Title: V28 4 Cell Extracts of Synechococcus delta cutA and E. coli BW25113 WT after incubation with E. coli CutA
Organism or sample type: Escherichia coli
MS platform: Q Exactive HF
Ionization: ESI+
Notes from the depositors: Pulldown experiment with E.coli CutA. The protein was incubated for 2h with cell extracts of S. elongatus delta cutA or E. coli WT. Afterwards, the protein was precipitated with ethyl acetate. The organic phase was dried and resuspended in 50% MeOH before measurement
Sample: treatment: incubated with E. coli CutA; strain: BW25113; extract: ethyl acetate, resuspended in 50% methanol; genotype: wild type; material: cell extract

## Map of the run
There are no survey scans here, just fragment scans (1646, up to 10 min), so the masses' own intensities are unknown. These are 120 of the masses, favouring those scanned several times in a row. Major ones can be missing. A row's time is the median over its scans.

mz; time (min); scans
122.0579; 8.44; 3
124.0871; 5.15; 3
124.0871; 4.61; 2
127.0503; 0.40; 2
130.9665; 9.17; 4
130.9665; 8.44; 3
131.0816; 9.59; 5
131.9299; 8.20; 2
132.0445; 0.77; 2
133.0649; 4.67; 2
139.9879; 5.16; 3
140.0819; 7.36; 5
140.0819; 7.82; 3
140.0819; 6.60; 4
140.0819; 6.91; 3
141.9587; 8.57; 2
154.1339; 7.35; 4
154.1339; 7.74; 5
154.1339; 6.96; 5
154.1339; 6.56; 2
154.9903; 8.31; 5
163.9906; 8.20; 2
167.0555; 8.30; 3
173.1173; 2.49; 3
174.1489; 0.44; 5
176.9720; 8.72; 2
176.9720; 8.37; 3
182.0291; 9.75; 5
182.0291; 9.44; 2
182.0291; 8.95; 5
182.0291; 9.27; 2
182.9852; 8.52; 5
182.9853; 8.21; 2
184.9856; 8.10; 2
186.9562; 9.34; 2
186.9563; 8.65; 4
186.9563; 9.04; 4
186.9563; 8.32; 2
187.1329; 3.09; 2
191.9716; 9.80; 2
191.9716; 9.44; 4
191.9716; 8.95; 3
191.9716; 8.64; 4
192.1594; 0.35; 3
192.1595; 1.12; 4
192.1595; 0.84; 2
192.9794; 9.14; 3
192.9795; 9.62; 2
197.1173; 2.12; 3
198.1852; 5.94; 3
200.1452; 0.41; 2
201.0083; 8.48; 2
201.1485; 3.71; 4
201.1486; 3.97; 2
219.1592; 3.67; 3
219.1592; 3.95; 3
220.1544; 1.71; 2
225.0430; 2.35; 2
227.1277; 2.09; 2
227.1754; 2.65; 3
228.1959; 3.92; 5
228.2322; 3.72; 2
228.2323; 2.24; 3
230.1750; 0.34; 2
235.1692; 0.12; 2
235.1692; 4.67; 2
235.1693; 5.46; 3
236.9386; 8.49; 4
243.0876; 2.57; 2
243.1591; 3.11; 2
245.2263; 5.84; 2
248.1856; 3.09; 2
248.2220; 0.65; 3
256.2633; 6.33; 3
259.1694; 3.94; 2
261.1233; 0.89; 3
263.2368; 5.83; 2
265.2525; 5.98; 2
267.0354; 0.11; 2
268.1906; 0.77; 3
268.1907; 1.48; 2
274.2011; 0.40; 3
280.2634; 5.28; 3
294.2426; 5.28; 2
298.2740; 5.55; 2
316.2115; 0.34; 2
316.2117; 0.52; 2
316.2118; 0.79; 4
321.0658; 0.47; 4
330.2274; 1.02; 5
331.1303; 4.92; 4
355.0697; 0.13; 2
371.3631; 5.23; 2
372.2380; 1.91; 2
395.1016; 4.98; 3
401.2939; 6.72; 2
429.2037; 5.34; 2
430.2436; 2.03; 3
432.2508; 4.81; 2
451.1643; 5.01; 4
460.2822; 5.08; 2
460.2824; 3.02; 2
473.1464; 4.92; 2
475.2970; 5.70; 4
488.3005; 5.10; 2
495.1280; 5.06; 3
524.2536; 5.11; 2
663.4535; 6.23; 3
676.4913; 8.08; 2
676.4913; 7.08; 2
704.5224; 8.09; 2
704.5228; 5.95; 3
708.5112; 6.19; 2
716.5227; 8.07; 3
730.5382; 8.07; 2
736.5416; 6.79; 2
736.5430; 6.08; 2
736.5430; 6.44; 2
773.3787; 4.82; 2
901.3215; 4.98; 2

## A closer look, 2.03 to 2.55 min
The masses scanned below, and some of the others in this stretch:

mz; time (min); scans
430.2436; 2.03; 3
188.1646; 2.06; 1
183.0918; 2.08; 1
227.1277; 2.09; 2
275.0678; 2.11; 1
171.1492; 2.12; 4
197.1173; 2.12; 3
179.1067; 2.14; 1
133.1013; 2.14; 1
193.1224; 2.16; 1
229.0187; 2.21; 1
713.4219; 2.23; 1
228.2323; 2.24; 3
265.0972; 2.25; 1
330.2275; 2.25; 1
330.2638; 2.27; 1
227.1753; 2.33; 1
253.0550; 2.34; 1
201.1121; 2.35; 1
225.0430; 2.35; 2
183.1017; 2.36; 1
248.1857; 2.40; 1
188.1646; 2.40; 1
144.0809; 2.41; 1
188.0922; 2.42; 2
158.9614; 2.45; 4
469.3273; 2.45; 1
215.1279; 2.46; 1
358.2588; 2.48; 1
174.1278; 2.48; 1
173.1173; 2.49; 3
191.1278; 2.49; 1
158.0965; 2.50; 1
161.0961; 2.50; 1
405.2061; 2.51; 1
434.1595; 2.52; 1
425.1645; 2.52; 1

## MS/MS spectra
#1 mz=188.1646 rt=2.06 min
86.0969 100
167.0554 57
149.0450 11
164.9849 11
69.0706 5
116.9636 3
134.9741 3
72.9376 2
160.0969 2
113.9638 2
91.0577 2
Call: Ion formula probably C10H22NO2+. The call may need more than this one scan. Estimated probability 0.84.
Peak assignments:
- 69.0706 = C5H9+
- 86.0969 = C5H12N+

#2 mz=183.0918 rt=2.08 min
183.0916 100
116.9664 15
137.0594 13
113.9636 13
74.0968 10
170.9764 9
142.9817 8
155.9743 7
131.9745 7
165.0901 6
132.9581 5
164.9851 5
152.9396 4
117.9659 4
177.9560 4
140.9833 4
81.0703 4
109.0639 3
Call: By mass alone: 74.0968 C4H12N+. No confident formula. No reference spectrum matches.

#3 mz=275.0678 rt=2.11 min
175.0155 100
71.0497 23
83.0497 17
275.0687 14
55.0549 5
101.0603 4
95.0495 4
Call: Ion formula probably C11H16O6P+. Estimated probability 0.65.
Peak assignments:
- 55.0549 = C4H7+
- 71.0497 = C4H7O+
- 83.0497 = C5H7O+
- 95.0495 = C6H7O+
- 101.0603 = C5H9O2+
- 175.0155 = C6H8O4P+
- 275.0687 = C11H16O6P+ (precursor)
Structure candidates, most likely first:
- O=P1(Oc2ccccc2)OCC(CO)(CO)CO1 as [M+H]+ (in silico): 0.14
- O=P(O)(OCC(CO)(CO)CO)Oc1ccccc1 as [M+H-H2O]+: 0.04
- none of these: 0.82

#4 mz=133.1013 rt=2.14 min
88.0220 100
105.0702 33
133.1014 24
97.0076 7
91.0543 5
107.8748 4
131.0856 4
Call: The ion is C10H13+. A better scan would help confirm this. Much of the strong signal is not assigned to this ion.

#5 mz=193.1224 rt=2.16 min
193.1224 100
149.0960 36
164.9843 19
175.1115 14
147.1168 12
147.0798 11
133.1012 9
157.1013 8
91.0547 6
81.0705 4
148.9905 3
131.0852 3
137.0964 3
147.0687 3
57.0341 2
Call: The ion is C12H17O2+. Estimated probability 1.00.
Peak assignments:
- 57.0341 = C3H5O+
- 81.0705 = C6H9+
- 91.0547 = C7H7+
- 131.0852 = C10H11+ (C2H6O2 lost)
- 133.1012 = C10H13+ (C2H4O2 lost)
- 137.0964 = C9H13O+ (C3H4O lost)
- 147.0798 = C10H11O+ (C2H6O lost)
- 147.1168 = C11H15+ (CH2O2 lost)
- 149.0960 = C10H13O+ (C2H4O lost)
- 157.1013 = C12H13+ (2 H2O lost)
- 175.1115 = C12H15O+ (H2O lost)
- 193.1224 = C12H17O2+ (precursor)
Structure candidates for C12H16O2 [M+H]+, most likely first:
- Dimethylbenzylcarbinyl acetate, CC(=O)OC(C)(C)Cc1ccccc1: 0.23
- 6-phenylhexanoic acid, O=C(O)CCCCCc1ccccc1: 0.04
- none of these: 0.73

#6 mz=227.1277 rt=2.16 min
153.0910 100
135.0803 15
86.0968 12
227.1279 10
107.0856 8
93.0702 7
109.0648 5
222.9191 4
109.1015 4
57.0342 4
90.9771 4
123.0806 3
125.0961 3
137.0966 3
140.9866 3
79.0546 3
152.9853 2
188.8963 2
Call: By mass alone: 135.0803 C9H11O+, 109.0648 C7H9O+, 107.0856 C8H11+, 93.0702 C7H9+, 86.0968 C5H12N+. No confident formula. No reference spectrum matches.

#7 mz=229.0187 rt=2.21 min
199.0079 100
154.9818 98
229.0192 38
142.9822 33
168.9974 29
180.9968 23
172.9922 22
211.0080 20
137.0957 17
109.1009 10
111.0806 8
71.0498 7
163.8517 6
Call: Losses from the precursor: H2O to 211.0080, CH2O to 199.0079, C2H4O2 to 168.9974. No confident formula. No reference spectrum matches.

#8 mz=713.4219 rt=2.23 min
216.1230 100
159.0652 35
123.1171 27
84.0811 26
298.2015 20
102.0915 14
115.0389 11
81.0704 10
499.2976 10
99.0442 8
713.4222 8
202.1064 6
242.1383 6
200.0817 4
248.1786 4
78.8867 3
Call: Ion formula probably C36H61N2O12+. Estimated probability 0.67.
Peak assignments:
- 81.0704 = C6H9+
- 84.0811 = C5H10N+
- 99.0442 = C5H7O2+
- 102.0915 = C5H12NO+
- 115.0389 = C5H7O3+
- 123.1171 = C9H15+
- 159.0652 = C7H11O4+
- 216.1230 = C10H18NO4+
- 298.2015 = C16H28NO4+
- 713.4222 = C36H61N2O12+ (precursor)

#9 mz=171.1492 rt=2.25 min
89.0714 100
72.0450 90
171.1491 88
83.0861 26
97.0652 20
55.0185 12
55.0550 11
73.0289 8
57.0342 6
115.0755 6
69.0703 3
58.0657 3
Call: Ion C9H19N2O+, likely [M+H]+ of C9H18N2O; structure open. Estimated probability 0.88.
Peak assignments:
- 55.0185 = C3H3O+
- 55.0550 = C4H7+
- 57.0342 = C3H5O+
- 72.0450 = C3H6NO+ (C6H13N lost)
- 83.0861 = C6H11+ (C3H8N2O lost)
- 89.0714 = C3H9N2O+ (C6H10 lost)
- 97.0652 = C6H9O+ (C3H10N2 lost)
- 171.1491 = C9H19N2O+ (precursor)
Structure candidates for C9H18N2O [M+H]+, most likely first:
- 3-Cyclohexyl-1,1-dimethylurea, CN(C)C(=O)NC1CCCCC1: 0.27
- none of these: 0.73

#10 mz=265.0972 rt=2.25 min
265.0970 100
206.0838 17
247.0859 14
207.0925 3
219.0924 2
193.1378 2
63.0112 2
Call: [M+H]+ of C16H12N2O2, probably Perlolyrine, OCc1ccc(-c2nccc3c2[nH]c2ccccc23)o1. Estimated probability 0.71.
Peak assignments:
- 63.0112 = C4HN+•
- 206.0838 = C14H10N2+•
- 207.0925 = C14H11N2+ (C2H2O2 lost)
- 219.0924 = C15H11N2+ (CH2O2 lost)
- 265.0970 = C16H13N2O2+ (precursor)
Structure candidates for C16H12N2O2 [M+H]+, most likely first:
- Perlolyrine, OCc1ccc(-c2nccc3c2[nH]c2ccccc23)o1: 0.71
- none of these: 0.29

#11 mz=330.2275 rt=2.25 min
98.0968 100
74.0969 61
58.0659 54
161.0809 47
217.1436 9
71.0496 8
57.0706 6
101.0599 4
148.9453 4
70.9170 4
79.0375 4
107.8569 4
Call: The ion is C17H32NO5+. Estimated probability 0.92.
Peak assignments:
- 57.0706 = C4H9+
- 58.0659 = C3H8N+
- 71.0496 = C4H7O+
- 74.0969 = C4H12N+
- 98.0968 = C6H12N+
- 101.0599 = C5H9O2+
- 161.0809 = C7H13O4+
- 217.1436 = C11H21O4+

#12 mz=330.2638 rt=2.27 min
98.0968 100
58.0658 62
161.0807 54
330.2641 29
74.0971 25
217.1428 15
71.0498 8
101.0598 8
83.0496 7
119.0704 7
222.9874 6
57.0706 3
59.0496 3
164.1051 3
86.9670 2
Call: The ion is C18H36NO4+. Estimated probability 0.99.
Peak assignments:
- 58.0658 = C3H8N+
- 71.0498 = C4H7O+
- 74.0971 = C4H12N+
- 83.0496 = C5H7O+
- 98.0968 = C6H12N+
- 101.0598 = C5H9O2+
- 119.0704 = C5H11O3+
- 161.0807 = C7H13O4+
- 330.2641 = C18H36NO4+ (precursor)

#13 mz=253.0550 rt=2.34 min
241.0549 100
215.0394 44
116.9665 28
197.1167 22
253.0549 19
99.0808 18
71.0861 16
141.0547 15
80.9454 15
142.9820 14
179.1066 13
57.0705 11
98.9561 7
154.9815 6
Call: By mass alone: 99.0808 C6H11O+, 57.0705 C4H9+. Formula candidates: C14H15Cl2+, score 0.13. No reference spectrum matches.

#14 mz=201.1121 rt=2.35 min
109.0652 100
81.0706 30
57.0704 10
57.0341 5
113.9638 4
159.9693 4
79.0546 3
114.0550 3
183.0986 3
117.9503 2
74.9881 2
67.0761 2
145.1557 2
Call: The ion is C10H17O4+. Estimated probability 1.00.
Peak assignments:
- 57.0341 = C3H5O+
- 57.0704 = C4H9+
- 81.0706 = C6H9+
- 109.0652 = C7H9O+ (C3H8O3 lost)

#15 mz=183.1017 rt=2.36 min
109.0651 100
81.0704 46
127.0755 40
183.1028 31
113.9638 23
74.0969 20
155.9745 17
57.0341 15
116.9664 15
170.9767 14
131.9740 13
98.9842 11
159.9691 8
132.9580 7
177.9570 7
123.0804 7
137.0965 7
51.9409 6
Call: The ion is C10H15O3+. Estimated probability 0.99.
Peak assignments:
- 57.0341 = C3H5O+
- 81.0704 = C6H9+
- 109.0651 = C7H9O+ (C3H6O2 lost)
- 123.0804 = C8H11O+ (C2H4O2 lost)
- 127.0755 = C7H11O2+ (C3H4O lost)
- 137.0965 = C9H13O+ (CH2O2 lost)
- 183.1028 = C10H15O3+ (precursor)

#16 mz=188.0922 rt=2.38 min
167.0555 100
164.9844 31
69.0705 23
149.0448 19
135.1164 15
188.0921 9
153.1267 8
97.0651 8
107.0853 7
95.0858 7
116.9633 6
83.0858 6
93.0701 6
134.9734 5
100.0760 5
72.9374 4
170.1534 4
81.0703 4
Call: Reads as siloxane background ion. Estimated probability 0.95.

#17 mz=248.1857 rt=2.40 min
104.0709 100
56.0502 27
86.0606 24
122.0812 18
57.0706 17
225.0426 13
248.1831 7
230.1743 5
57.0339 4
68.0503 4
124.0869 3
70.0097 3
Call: [M+H]+ of C12H25NO4; a weak lead is N-[1,3-dihydroxy-2-(hydroxymethyl)propan-2-yl]octanamide, CCCCCCCC(=O)NC(CO)(CO)CO or something close to it. Estimated probability 0.51. Class: Fatty Acyls.
Peak assignments:
- 56.0502 = C3H6N+
- 57.0339 = C3H5O+
- 57.0706 = C4H9+
- 86.0606 = C4H8NO+
- 104.0709 = C4H10NO2+
- 122.0812 = C4H12NO3+
Structure candidates for C12H25NO4 [M+H]+, most likely first:
- N-[1,3-dihydroxy-2-(hydroxymethyl)propan-2-yl]octanamide, CCCCCCCC(=O)NC(CO)(CO)CO: 0.39
- none of these: 0.61

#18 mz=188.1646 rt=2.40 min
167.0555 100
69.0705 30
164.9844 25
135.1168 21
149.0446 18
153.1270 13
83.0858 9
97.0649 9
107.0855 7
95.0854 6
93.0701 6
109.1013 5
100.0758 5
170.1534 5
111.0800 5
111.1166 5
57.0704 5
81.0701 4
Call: Ion C10H22NO2+, likely [M+NH4]+ of C10H18O2; structure open. Much of the strong signal is not assigned to this ion.

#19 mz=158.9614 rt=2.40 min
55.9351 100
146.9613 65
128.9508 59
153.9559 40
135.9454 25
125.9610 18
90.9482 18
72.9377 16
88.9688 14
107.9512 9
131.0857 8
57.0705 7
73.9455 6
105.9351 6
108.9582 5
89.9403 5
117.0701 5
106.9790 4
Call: Reads as salt cluster ion. Estimated probability 0.80.

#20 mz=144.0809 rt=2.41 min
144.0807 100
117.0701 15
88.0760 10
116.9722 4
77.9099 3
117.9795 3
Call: Ion formula probably C10H10N+.

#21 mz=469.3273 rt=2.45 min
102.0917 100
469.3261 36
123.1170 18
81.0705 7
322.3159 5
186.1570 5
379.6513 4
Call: Ion formula probably C25H45N2O6+. Estimated probability 0.52.
Peak assignments:
- 81.0705 = C6H9+
- 102.0917 = C5H12NO+
- 123.1170 = C9H15+
- 469.3261 = C25H45N2O6+ (precursor)

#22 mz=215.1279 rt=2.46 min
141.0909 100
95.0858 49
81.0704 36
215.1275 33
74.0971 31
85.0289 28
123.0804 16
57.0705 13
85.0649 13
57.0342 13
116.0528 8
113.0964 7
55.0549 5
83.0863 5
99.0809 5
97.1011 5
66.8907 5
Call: Ion formula probably C11H19O4+. Estimated probability 0.87.
Peak assignments:
- 55.0549 = C4H7+
- 57.0342 = C3H5O+
- 57.0705 = C4H9+
- 81.0704 = C6H9+
- 83.0863 = C6H11+
- 85.0289 = C4H5O2+
- 85.0649 = C5H9O+
- 95.0858 = C7H11+
- 97.1011 = C7H13+
- 99.0809 = C6H11O+
- 113.0964 = C7H13O+
- 123.0804 = C8H11O+ (C3H8O3 lost)
- 141.0909 = C8H13O2+ (C3H6O2 lost)
- 215.1275 = C11H19O4+ (precursor)

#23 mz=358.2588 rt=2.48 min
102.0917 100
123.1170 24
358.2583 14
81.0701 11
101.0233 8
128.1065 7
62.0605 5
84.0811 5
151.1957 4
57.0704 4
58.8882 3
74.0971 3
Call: Ion formula probably C19H36NO5+. Estimated probability 0.61.
Peak assignments:
- 62.0605 = C2H8NO+
- 81.0701 = C6H9+
- 84.0811 = C5H10N+
- 101.0233 = C4H5O3+
- 102.0917 = C5H12NO+
- 123.1170 = C9H15+
- 128.1065 = C7H14NO+
- 358.2583 = C19H36NO5+ (precursor)
Structure candidates for C19H35NO5 [M+H]+, most likely first:
- CCCCOC(=O)CCC(=O)OC1CC(C)(C)N(CCO)C(C)(C)C1 (in silico): 0.12
- none of these: 0.88

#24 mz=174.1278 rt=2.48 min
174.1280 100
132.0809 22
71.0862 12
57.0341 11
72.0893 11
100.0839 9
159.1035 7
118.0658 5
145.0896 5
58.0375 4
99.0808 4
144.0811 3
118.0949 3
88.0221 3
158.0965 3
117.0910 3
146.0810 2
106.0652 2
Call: Ion C12H16N+, likely [M+H]+ of C12H15N; structure open.

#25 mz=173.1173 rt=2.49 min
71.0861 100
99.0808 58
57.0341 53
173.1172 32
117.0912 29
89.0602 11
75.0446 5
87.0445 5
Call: The ion is C9H17O3+. Estimated probability 1.00.
Peak assignments:
- 57.0341 = C3H5O+
- 71.0861 = C5H11+
- 75.0446 = C3H7O2+ (C6H10O lost)
- 87.0445 = C4H7O2+ (C5H10O lost)
- 89.0602 = C4H9O2+ (C5H8O lost)
- 99.0808 = C6H11O+ (C3H6O2 lost)
- 117.0912 = C6H13O2+ (C3H4O lost)
- 173.1172 = C9H17O3+ (precursor)
Structure candidates, most likely first:
- [(2R)-2,3-dihydroxypropyl] hexanoate, CCCCCC(=O)OCC(O)CO as [M+H-H2O]+: 0.28
- oxiran-2-ylmethyl hexanoate, CCCCCC(=O)OCC1CO1 as [M+H]+: 0.07
- none of these: 0.65

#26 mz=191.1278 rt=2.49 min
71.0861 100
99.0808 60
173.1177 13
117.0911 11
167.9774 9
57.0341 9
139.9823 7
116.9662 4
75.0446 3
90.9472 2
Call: Ion C9H19O4+, likely [M+H]+ of C9H18O4; structure open. Estimated probability 0.99.
Peak assignments:
- 57.0341 = C3H5O+
- 71.0861 = C5H11+
- 99.0808 = C6H11O+ (C3H8O3 lost)
- 117.0911 = C6H13O2+ (C3H6O2 lost)
- 173.1177 = C9H17O3+ (H2O lost)
Structure candidates for C9H18O4 [M+H]+, most likely first:
- [(2R)-2,3-dihydroxypropyl] hexanoate, CCCCCC(=O)OCC(O)CO: 0.49
- none of these: 0.51

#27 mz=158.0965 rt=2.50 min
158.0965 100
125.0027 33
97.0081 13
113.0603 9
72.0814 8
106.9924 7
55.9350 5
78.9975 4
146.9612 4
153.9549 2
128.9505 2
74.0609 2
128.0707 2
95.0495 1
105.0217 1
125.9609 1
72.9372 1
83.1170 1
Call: No confident formula. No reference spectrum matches.

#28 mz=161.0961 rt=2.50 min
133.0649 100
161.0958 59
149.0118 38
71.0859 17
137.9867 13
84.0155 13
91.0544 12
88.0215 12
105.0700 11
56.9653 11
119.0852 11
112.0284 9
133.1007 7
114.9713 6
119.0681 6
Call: Ion C11H13O+, likely [M+H]+ of C11H12O; structure open. Estimated probability 0.83.
Peak assignments:
- 91.0544 = C7H7+ (C4H6O lost)
- 105.0700 = C8H9+ (C3H4O lost)
- 119.0852 = C9H11+ (C2H2O lost)
- 133.0649 = C9H9O+ (C2H4 lost)
- 133.1007 = C10H13+ (CO lost)
- 161.0958 = C11H13O+ (precursor)

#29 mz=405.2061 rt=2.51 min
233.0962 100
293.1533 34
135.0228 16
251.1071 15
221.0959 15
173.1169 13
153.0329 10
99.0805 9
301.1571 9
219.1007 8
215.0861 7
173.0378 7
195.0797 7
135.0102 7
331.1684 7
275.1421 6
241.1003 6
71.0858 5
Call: By mass alone: 99.0805 C6H11O+, 71.0858 C5H11+. No confident formula. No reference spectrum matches.

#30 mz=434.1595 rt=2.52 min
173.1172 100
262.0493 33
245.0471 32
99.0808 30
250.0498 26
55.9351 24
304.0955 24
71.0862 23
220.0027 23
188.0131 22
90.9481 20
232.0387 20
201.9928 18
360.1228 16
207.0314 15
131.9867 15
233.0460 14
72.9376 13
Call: By mass alone: 173.1172 C9H17O3+, 99.0808 C6H11O+, 71.0862 C5H11+. No confident formula. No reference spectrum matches.

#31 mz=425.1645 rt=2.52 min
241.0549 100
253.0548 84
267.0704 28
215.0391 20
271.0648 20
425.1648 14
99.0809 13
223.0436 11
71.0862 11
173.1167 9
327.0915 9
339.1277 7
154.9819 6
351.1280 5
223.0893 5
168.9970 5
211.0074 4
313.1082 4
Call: By mass alone: 99.0809 C6H11O+, 71.0862 C5H11+. No confident formula. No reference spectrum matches.

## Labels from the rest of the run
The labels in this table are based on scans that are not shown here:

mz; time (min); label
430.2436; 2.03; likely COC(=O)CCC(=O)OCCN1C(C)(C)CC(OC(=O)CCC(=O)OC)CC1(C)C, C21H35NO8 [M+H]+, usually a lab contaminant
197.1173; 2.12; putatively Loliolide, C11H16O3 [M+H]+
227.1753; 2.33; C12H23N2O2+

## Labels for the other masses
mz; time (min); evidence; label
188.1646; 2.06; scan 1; tentatively C10H22NO2+
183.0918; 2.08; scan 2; unknown
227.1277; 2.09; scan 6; unknown
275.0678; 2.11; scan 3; tentatively C11H16O6P+
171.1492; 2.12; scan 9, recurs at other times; probably C9H18N2O [M+H]+ (perhaps background, or a peak's tail)
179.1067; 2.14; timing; probably [M+H-H2O]+ of the molecule that gives 197.1173 (putatively Loliolide)
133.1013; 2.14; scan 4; probably C10H13+ (the spectrum may be mixed)
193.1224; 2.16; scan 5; C12H17O2+
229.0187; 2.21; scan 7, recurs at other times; unknown (perhaps background, or a peak's tail)
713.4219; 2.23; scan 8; tentatively C36H61N2O12+
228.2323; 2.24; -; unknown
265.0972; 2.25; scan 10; likely Perlolyrine, C16H12N2O2 [M+H]+
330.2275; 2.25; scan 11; C17H32NO5+
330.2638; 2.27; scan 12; C18H36NO4+
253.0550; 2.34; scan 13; unknown
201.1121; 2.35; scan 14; C10H17O4+
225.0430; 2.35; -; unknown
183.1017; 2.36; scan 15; C10H15O3+
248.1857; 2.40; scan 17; tentatively N-[1,3-dihydroxy-2-(hydroxymethyl)propan-2-yl]octanamide or an isomer, C12H25NO4 [M+H]+
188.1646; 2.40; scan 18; probably C10H18O2 [M+NH4]+ (the spectrum may be mixed)
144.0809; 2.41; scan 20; tentatively C10H10N+
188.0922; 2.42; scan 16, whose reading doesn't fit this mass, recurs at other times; unknown (perhaps background, or a peak's tail)
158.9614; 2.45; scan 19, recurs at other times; probably a salt cluster ion (perhaps background, or a peak's tail)
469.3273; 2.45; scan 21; tentatively C25H45N2O6+
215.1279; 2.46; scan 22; tentatively C11H19O4+
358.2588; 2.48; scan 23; tentatively C19H36NO5+
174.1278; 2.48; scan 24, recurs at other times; probably C12H15N [M+H]+ (perhaps background, or a peak's tail)
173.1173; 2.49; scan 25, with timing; probably [M+H-H2O]+ of the molecule that gives 191.1278 (C9H18O4)
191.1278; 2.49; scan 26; probably C9H18O4 [M+H]+
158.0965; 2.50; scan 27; unknown
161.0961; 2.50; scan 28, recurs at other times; probably C11H12O [M+H]+ (perhaps background, or a peak's tail)
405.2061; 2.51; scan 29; unknown
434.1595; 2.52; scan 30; unknown
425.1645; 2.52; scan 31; unknown

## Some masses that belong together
- At 2.12 min, 2 masses probably come from one molecule, putatively Loliolide (C11H16O3): 197.1173 [M+H]+ and 179.1067 [M+H-H2O]+.
- At 2.49 min, 2 masses probably come from one molecule, C9H18O4: 191.1278 [M+H]+ and 173.1173 [M+H-H2O]+.